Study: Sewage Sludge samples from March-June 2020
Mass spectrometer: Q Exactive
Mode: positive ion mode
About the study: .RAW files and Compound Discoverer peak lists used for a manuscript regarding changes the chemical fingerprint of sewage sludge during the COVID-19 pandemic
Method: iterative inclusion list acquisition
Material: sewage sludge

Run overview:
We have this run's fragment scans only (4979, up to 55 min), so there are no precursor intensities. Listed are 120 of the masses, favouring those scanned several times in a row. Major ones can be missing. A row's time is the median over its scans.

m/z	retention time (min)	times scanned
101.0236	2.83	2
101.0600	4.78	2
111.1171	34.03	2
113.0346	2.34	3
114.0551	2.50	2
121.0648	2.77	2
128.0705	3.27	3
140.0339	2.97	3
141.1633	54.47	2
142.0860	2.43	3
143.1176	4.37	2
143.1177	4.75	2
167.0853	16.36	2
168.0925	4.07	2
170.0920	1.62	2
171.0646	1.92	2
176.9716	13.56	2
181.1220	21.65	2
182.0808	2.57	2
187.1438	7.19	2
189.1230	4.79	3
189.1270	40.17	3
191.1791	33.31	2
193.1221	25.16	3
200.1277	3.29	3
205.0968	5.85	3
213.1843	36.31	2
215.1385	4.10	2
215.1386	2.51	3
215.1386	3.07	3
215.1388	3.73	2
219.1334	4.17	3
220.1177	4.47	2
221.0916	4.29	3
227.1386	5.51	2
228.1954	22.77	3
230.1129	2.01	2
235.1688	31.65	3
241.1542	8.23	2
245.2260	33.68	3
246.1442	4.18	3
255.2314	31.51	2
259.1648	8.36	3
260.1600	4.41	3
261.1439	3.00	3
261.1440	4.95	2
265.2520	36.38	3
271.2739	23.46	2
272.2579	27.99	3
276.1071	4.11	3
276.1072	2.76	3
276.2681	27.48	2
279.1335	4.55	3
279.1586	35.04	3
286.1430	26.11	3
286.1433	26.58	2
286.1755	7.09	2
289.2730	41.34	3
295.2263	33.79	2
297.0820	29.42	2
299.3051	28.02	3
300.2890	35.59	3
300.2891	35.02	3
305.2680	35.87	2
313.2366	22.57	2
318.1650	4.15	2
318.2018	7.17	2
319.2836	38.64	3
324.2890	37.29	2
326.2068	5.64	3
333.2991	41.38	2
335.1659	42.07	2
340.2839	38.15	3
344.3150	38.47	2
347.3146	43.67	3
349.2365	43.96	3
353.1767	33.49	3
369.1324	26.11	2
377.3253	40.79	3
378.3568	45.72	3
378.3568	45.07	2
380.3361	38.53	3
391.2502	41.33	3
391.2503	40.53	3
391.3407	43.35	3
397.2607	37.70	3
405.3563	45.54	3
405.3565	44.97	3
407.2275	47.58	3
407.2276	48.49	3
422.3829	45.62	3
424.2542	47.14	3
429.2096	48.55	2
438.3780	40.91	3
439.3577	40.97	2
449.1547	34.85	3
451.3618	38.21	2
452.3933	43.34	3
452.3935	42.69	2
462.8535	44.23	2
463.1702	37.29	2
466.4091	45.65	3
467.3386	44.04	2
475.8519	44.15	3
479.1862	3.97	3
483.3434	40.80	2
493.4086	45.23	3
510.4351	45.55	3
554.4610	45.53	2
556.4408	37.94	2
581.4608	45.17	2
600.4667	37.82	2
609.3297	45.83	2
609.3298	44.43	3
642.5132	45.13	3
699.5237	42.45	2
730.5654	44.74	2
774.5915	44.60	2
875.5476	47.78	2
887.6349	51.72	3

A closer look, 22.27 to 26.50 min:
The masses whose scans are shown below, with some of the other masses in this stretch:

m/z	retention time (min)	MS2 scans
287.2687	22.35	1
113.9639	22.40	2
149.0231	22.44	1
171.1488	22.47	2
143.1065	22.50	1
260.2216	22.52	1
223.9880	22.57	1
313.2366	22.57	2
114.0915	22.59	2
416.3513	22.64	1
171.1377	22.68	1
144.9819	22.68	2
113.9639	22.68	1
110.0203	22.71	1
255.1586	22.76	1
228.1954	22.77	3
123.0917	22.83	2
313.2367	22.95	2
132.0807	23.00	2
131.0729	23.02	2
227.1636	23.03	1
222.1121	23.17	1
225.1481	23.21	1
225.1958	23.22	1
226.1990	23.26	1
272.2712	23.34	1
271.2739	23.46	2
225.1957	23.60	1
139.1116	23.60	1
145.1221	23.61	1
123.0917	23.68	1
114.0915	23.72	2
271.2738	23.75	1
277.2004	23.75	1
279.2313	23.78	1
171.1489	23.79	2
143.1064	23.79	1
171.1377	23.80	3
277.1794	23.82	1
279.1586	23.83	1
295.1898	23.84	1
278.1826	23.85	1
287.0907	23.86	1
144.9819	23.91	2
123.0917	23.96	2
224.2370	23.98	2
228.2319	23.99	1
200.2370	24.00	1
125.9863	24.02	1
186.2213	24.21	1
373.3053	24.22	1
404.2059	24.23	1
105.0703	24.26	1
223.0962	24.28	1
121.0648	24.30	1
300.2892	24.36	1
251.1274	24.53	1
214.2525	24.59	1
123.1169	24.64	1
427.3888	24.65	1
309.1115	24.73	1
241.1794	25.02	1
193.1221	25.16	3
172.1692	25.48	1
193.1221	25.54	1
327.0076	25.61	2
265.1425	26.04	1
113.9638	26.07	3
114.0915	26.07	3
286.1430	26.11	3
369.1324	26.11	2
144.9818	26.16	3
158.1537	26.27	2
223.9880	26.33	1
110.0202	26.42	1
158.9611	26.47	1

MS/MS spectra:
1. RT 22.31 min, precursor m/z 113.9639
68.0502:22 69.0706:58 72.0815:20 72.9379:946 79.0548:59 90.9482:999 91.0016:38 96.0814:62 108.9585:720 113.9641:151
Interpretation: Probably not a sample metabolite as such: iron adduct ion, FeC2H4NO+.

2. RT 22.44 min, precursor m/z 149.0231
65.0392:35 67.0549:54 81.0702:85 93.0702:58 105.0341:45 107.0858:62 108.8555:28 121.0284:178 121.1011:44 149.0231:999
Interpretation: The ion is C8H5O3+. A better scan would help confirm this.

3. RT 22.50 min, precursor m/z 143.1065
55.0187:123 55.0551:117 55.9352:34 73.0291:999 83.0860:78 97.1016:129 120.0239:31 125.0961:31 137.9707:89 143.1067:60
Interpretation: A weak lead: FA 8:1, C8H14O2, [M+H]+.
Peak assignments: m/z 143.1067 precursor | m/z 97.1016 C7H13+ loss of CH2O2 | m/z 83.0860 C6H11+ loss of C2H4O2 | m/z 73.0291 C3H5O2+ loss of C5H10 | m/z 55.0551 C4H7+ loss of C4H8O2 | m/z 55.0187 C3H3O+ loss of C5H12O

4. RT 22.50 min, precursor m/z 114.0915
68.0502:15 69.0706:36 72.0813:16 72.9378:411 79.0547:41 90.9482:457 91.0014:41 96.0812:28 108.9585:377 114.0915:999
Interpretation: Ion formula probably C6H12NO+. Some main peaks are unassigned, so the spectrum may be mixed.

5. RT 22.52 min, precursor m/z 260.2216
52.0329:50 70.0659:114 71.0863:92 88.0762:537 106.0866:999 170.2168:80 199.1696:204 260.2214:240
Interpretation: [M+H]+ of C14H29NO3, probably N,N-bis(2-hydroxyethyl)decanamide, CCCCCCCCCC(=O)N(CCO)CCO. Class: Fatty Acyls.
Ranked candidates for C14H29NO3 [M+H]+: N,N-bis(2-hydroxyethyl)decanamide, CCCCCCCCCC(=O)N(CCO)CCO, p=76% | none of these, p=24%
Peak assignments: m/z 260.2214 precursor | m/z 199.1696 C12H23O2+ loss of C2H7NO | m/z 106.0866 C4H12NO2+ (*N(CCO)CCO) | m/z 88.0762 C4H10NO+ loss of C10H20O2 | m/z 71.0863 C5H11+ (*CCCCC) | m/z 70.0659 C4H8N+ loss of C10H22O3

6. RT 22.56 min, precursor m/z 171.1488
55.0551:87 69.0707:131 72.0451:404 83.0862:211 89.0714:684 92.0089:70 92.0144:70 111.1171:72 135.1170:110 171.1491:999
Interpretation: [M+H]+ of C9H18N2O; best candidate, uncertain: 3-Cyclohexyl-1,1-dimethylurea, CN(C)C(=O)NC1CCCCC1.
Ranked candidates for C9H18N2O [M+H]+: 3-Cyclohexyl-1,1-dimethylurea, CN(C)C(=O)NC1CCCCC1, p=59% | none of these, p=41%
Peak assignments: m/z 171.1491 precursor | m/z 111.1171 C8H15+ loss of CH4N2O | m/z 89.0714 C3H9N2O+ loss of C6H10 | m/z 83.0862 C6H11+ loss of C3H8N2O | m/z 72.0451 C3H6NO+ loss of C6H13N | m/z 69.0707 C5H9+ loss of C4H10N2O | m/z 55.0551 C4H7+ loss of C5H12N2O

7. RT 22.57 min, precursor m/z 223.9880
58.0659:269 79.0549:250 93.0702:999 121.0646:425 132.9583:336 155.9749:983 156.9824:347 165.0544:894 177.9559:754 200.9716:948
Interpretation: Reads as inorganic or metal-containing ion. A better scan would help confirm this.

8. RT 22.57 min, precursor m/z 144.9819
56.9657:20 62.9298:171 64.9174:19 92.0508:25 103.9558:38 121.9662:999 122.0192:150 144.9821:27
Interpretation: Reads as inorganic or metal-containing ion.

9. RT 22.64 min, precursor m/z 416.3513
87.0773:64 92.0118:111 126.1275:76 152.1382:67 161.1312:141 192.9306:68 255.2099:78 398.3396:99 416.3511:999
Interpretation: The ion is C27H46NO2+.

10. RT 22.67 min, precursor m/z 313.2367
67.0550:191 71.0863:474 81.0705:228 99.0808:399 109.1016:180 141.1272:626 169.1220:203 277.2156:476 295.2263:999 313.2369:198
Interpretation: The ion is C18H33O4+.
Peak assignments: m/z 313.2369 precursor | m/z 169.1220 C10H17O2+ loss of C8H16O2 | m/z 141.1272 C9H17O+ loss of C9H16O3 | m/z 109.1016 C8H13+ | m/z 99.0808 C6H11O+ | m/z 81.0705 C6H9+ | m/z 71.0863 C5H11+ | m/z 67.0550 C5H7+

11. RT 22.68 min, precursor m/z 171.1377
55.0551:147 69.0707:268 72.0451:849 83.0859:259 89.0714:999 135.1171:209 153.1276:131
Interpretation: Likely formula C10H18O2 ([M+H]+, ion C10H19O2+).

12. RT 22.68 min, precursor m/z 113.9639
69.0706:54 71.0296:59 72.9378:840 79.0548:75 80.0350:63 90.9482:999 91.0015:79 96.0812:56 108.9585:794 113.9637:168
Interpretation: Probably not a sample metabolite as such: iron adduct ion, FeC2H4NO+.

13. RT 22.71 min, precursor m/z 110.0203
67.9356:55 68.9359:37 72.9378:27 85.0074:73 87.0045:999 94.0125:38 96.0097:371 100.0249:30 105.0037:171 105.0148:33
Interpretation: Reads as inorganic or metal-containing ion.

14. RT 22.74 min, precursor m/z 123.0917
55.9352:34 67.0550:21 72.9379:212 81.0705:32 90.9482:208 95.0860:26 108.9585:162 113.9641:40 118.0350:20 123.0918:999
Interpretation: Ion formula probably C7H11N2+. This spectrum alone may not be enough to confirm it.

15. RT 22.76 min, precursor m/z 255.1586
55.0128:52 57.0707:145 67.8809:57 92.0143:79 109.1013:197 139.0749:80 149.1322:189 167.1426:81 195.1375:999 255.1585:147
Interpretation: Likely formula C14H22O4 ([M+H]+, ion C14H23O4+).
Peak assignments: m/z 255.1585 precursor | m/z 195.1375 C12H19O2+ loss of C2H4O2 | m/z 167.1426 C11H19O+ loss of C3H4O3 | m/z 149.1322 C11H17+ loss of C3H6O4 | m/z 139.0749 C8H11O2+ loss of C6H12O2 | m/z 109.1013 C8H13+ loss of C6H10O4 | m/z 57.0707 C4H9+ loss of C10H14O4

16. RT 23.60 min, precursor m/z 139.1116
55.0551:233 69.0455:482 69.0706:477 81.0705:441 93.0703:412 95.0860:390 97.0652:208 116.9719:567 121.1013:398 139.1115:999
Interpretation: The ion is C9H15O+.
Peak assignments: m/z 139.1115 precursor | m/z 121.1013 C9H13+ loss of H2O | m/z 97.0652 C6H9O+ loss of C3H6 | m/z 95.0860 C7H11+ loss of C2H4O | m/z 93.0703 C7H9+ loss of C2H6O | m/z 81.0705 C6H9+ loss of C3H6O | m/z 69.0706 C5H9+ loss of C4H6O | m/z 55.0551 C4H7+ loss of C5H8O

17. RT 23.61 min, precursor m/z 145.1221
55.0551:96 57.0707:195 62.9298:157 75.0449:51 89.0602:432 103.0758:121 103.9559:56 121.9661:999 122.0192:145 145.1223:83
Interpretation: The ion is C8H17O2+. Some main peaks are unassigned, so the spectrum may be mixed.

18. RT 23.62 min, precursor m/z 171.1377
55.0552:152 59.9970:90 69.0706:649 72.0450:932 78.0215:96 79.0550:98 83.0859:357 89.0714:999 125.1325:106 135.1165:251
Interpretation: Likely formula C10H18O2 ([M+H]+, ion C10H19O2+).

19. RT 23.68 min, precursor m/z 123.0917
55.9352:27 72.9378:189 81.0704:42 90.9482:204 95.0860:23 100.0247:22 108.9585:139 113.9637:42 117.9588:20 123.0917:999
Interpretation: Ion formula probably C7H11N2+. This spectrum alone may not be enough to confirm it.

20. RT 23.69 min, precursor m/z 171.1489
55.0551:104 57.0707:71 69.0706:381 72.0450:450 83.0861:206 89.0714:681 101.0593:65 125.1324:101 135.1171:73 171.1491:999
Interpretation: [M+H]+ of C9H18N2O; best candidate, uncertain: 3-Cyclohexyl-1,1-dimethylurea, CN(C)C(=O)NC1CCCCC1.
Ranked candidates for C9H18N2O [M+H]+: 3-Cyclohexyl-1,1-dimethylurea, CN(C)C(=O)NC1CCCCC1, p=60% | none of these, p=40%
Peak assignments: m/z 171.1491 precursor | m/z 89.0714 C3H9N2O+ loss of C6H10 | m/z 83.0861 C6H11+ loss of C3H8N2O | m/z 72.0450 C3H6NO+ loss of C6H13N | m/z 69.0706 C5H9+ loss of C4H10N2O | m/z 57.0707 C4H9+ loss of C5H10N2O | m/z 55.0551 C4H7+ loss of C5H12N2O

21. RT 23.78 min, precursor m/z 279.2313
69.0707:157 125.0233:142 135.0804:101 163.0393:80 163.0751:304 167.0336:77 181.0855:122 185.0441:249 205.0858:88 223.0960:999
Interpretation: Ion formula probably C18H31O2+. This spectrum alone may not be enough to confirm it. Some main peaks are unassigned, so the spectrum may be mixed.

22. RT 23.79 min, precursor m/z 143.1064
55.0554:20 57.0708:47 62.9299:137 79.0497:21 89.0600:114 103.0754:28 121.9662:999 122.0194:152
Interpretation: The ion is C8H15O2+. A better scan would help confirm this. Some main peaks are unassigned, so the spectrum may be mixed.

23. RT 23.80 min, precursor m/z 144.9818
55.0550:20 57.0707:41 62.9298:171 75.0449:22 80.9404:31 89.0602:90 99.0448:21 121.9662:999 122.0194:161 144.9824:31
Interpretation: Reads as inorganic or metal-containing ion. A better scan would help confirm this.

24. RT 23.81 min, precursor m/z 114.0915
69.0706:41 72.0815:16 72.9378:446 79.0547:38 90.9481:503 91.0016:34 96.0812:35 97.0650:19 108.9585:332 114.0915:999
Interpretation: Ion formula probably C6H12NO+. Some main peaks are unassigned, so the spectrum may be mixed.

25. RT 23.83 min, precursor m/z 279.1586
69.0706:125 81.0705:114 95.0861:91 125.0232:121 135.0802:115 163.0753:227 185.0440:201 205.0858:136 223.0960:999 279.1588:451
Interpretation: Likely formula C16H22O4 ([M+H]+, ion C16H23O4+).

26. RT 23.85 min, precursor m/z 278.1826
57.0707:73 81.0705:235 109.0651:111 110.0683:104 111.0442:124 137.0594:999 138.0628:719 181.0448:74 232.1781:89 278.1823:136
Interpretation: [M+H]+ of C17H24O3; a weak lead is shogaol, CCCCCC=CC(=O)CCc1ccc(O)c(OC)c1 or something close to it. Class: Phenols. The selected precursor is its M+1 isotope peak.

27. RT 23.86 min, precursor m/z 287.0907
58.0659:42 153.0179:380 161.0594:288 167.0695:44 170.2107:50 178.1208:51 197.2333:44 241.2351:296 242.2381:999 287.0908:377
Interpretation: Ion formula probably C16H15O5+.

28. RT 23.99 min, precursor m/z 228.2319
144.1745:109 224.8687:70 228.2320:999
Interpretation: The ion is C14H30NO+. A better scan would help confirm this.
Peak assignments: m/z 228.2320 precursor | m/z 144.1745 C9H22N+ loss of C5H8O

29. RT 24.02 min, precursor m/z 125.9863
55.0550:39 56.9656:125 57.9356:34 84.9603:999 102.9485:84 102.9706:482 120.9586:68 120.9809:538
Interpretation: Reads as inorganic or metal-containing ion.

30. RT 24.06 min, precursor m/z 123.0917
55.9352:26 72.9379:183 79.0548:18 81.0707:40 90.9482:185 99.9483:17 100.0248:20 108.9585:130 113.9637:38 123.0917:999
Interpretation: Reads as inorganic or metal-containing ion. A better scan would help confirm this.

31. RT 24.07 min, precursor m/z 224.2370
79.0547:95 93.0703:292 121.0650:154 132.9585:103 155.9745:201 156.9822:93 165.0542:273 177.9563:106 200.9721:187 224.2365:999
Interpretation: No annotation.

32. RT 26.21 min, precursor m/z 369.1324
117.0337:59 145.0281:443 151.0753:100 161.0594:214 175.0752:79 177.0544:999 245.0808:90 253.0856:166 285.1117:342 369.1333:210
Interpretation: [M+H]+ of C21H20O6, probably curcumin, COc1cc(C=CC(=O)CC(=O)C=Cc2ccc(O)c(OC)c2)ccc1O.
Ranked candidates for C21H20O6 [M+H]+: curcumin, COc1cc(C=CC(=O)CC(=O)C=Cc2ccc(O)c(OC)c2)ccc1O, p=87% | none of these, p=13%
Peak assignments: m/z 369.1333 precursor | m/z 253.0856 C16H13O3+ loss of C5H8O3 | m/z 245.0808 C14H13O4+ (*C=CC(=O)CC(=O)C=Cc1ccc(O)c(OC)c1) | m/z 177.0544 C10H9O3+ feruloyl acylium | m/z 175.0752 C11H11O2+ loss of C10H10O4 | m/z 161.0594 C10H9O2+ | m/z 151.0753 C9H11O2+ (*C=Cc1ccc(O)c(OC)c1) | m/z 145.0281 C9H5O2+ | m/z 117.0337 C8H5O+

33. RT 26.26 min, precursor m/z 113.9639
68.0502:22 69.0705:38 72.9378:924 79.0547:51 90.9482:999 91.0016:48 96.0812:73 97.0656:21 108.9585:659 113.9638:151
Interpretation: Probably not a sample metabolite as such: iron adduct ion, FeC2H4NO+.

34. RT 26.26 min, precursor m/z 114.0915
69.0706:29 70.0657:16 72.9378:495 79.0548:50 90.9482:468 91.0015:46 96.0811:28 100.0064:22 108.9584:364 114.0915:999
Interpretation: Ion formula probably C6H12NO+. Some main peaks are unassigned, so the spectrum may be mixed.

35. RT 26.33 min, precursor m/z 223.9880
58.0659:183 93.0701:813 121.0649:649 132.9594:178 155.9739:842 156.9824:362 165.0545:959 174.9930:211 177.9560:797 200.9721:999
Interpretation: Reads as inorganic or metal-containing ion. A better scan would help confirm this.

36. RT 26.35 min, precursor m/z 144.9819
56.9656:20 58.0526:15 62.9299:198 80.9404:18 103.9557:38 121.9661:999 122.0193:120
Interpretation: Reads as inorganic or metal-containing ion.

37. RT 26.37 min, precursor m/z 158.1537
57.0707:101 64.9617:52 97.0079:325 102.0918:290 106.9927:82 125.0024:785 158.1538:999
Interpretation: Likely formula C9H19NO ([M+H]+, ion C9H20NO+).

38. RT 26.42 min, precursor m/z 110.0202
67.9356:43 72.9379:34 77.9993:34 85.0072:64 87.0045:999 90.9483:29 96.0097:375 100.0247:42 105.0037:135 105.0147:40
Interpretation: Reads as inorganic or metal-containing ion.

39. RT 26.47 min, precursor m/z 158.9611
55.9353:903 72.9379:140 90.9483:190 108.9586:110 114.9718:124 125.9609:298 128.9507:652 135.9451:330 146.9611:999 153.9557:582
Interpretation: Reads as inorganic or metal-containing ion.

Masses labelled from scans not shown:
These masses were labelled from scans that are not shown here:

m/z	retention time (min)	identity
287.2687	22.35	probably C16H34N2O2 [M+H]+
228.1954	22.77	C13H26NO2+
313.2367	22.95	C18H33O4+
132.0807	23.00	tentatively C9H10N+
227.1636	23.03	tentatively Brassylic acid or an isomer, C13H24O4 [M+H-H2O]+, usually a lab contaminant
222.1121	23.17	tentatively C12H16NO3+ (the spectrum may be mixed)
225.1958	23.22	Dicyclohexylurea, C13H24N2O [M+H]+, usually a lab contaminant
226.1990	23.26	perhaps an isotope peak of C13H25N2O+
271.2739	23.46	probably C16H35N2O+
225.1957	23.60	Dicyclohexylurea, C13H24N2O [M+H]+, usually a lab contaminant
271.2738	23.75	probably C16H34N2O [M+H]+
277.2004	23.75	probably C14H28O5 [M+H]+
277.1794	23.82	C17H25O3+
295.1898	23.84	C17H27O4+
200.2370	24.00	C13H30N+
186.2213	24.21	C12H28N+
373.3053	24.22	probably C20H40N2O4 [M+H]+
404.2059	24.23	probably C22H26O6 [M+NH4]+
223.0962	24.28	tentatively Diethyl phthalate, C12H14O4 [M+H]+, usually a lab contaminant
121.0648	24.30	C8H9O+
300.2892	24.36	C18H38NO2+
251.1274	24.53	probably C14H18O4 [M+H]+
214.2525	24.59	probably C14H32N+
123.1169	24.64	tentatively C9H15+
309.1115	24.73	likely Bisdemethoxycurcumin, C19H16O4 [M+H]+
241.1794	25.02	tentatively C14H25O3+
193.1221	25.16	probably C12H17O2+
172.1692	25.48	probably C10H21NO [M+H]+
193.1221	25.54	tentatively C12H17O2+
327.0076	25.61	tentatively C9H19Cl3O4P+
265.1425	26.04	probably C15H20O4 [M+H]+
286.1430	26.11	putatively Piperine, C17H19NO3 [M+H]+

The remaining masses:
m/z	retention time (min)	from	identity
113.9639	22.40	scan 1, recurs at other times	probably an iron adduct ion (perhaps background, or a peak's tail)
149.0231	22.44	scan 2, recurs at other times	probably C8H5O3+ (perhaps background, or a peak's tail)
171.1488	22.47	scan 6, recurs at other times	tentatively 3-Cyclohexyl-1,1-dimethylurea, C9H18N2O [M+H]+ (perhaps background, or a peak's tail)
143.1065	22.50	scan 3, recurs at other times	tentatively FA 8:1, C8H14O2 [M+H]+ (perhaps background, or a peak's tail)
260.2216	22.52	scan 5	likely N,N-bis(2-hydroxyethyl)decanamide, C14H29NO3 [M+H]+, usually a lab contaminant
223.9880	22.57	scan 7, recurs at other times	probably an inorganic or metal-containing ion (perhaps background, or a peak's tail)
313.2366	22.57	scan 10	C18H33O4+
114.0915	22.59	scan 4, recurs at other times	tentatively C6H12NO+ (the spectrum may be mixed) (perhaps background, or a peak's tail)
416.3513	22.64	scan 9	probably C27H46NO2+
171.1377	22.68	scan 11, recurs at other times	probably C10H18O2 [M+H]+ (perhaps background, or a peak's tail)
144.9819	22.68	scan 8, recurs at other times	probably an inorganic or metal-containing ion (perhaps background, or a peak's tail)
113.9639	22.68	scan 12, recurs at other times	probably an iron adduct ion (perhaps background, or a peak's tail)
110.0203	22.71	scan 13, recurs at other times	probably an inorganic or metal-containing ion (perhaps background, or a peak's tail)
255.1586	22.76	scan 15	probably C14H22O4 [M+H]+
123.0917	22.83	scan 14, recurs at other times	tentatively C7H11N2+ (perhaps background, or a peak's tail)
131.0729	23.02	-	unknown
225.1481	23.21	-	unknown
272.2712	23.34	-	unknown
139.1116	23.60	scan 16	C9H15O+
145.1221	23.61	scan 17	probably C8H17O2+ (the spectrum may be mixed)
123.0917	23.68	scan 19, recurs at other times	tentatively C7H11N2+ (perhaps background, or a peak's tail)
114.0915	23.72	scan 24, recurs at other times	tentatively C6H12NO+ (the spectrum may be mixed) (perhaps background, or a peak's tail)
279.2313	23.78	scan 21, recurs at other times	tentatively C18H31O2+ (the spectrum may be mixed) (perhaps background, or a peak's tail)
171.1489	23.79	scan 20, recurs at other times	tentatively 3-Cyclohexyl-1,1-dimethylurea, C9H18N2O [M+H]+ (perhaps background, or a peak's tail)
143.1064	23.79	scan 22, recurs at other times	probably C8H15O2+ (the spectrum may be mixed) (perhaps background, or a peak's tail)
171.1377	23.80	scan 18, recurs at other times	probably C10H18O2 [M+H]+ (perhaps background, or a peak's tail)
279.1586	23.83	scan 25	probably C16H22O4 [M+H]+
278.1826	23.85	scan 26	perhaps an isotope peak of C17H25O3+
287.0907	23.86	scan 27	tentatively C16H15O5+
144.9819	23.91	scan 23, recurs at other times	probably an inorganic or metal-containing ion (perhaps background, or a peak's tail)
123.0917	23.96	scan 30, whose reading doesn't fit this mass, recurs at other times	unknown (perhaps background, or a peak's tail)
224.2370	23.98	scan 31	unknown
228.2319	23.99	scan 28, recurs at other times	probably C14H30NO+ (perhaps background, or a peak's tail)
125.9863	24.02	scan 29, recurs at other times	probably an inorganic or metal-containing ion (perhaps background, or a peak's tail)
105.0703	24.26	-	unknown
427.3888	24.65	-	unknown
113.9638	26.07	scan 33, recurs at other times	probably an iron adduct ion (perhaps background, or a peak's tail)
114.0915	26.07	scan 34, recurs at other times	tentatively C6H12NO+ (the spectrum may be mixed) (perhaps background, or a peak's tail)
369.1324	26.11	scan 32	likely curcumin, C21H20O6 [M+H]+
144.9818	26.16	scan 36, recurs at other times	probably an inorganic or metal-containing ion (perhaps background, or a peak's tail)
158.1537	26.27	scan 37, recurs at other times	probably C9H19NO [M+H]+ (perhaps background, or a peak's tail)
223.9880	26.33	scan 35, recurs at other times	probably an inorganic or metal-containing ion (perhaps background, or a peak's tail)
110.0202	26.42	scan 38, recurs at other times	probably an inorganic or metal-containing ion (perhaps background, or a peak's tail)
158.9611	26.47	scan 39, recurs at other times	probably an inorganic or metal-containing ion (perhaps background, or a peak's tail)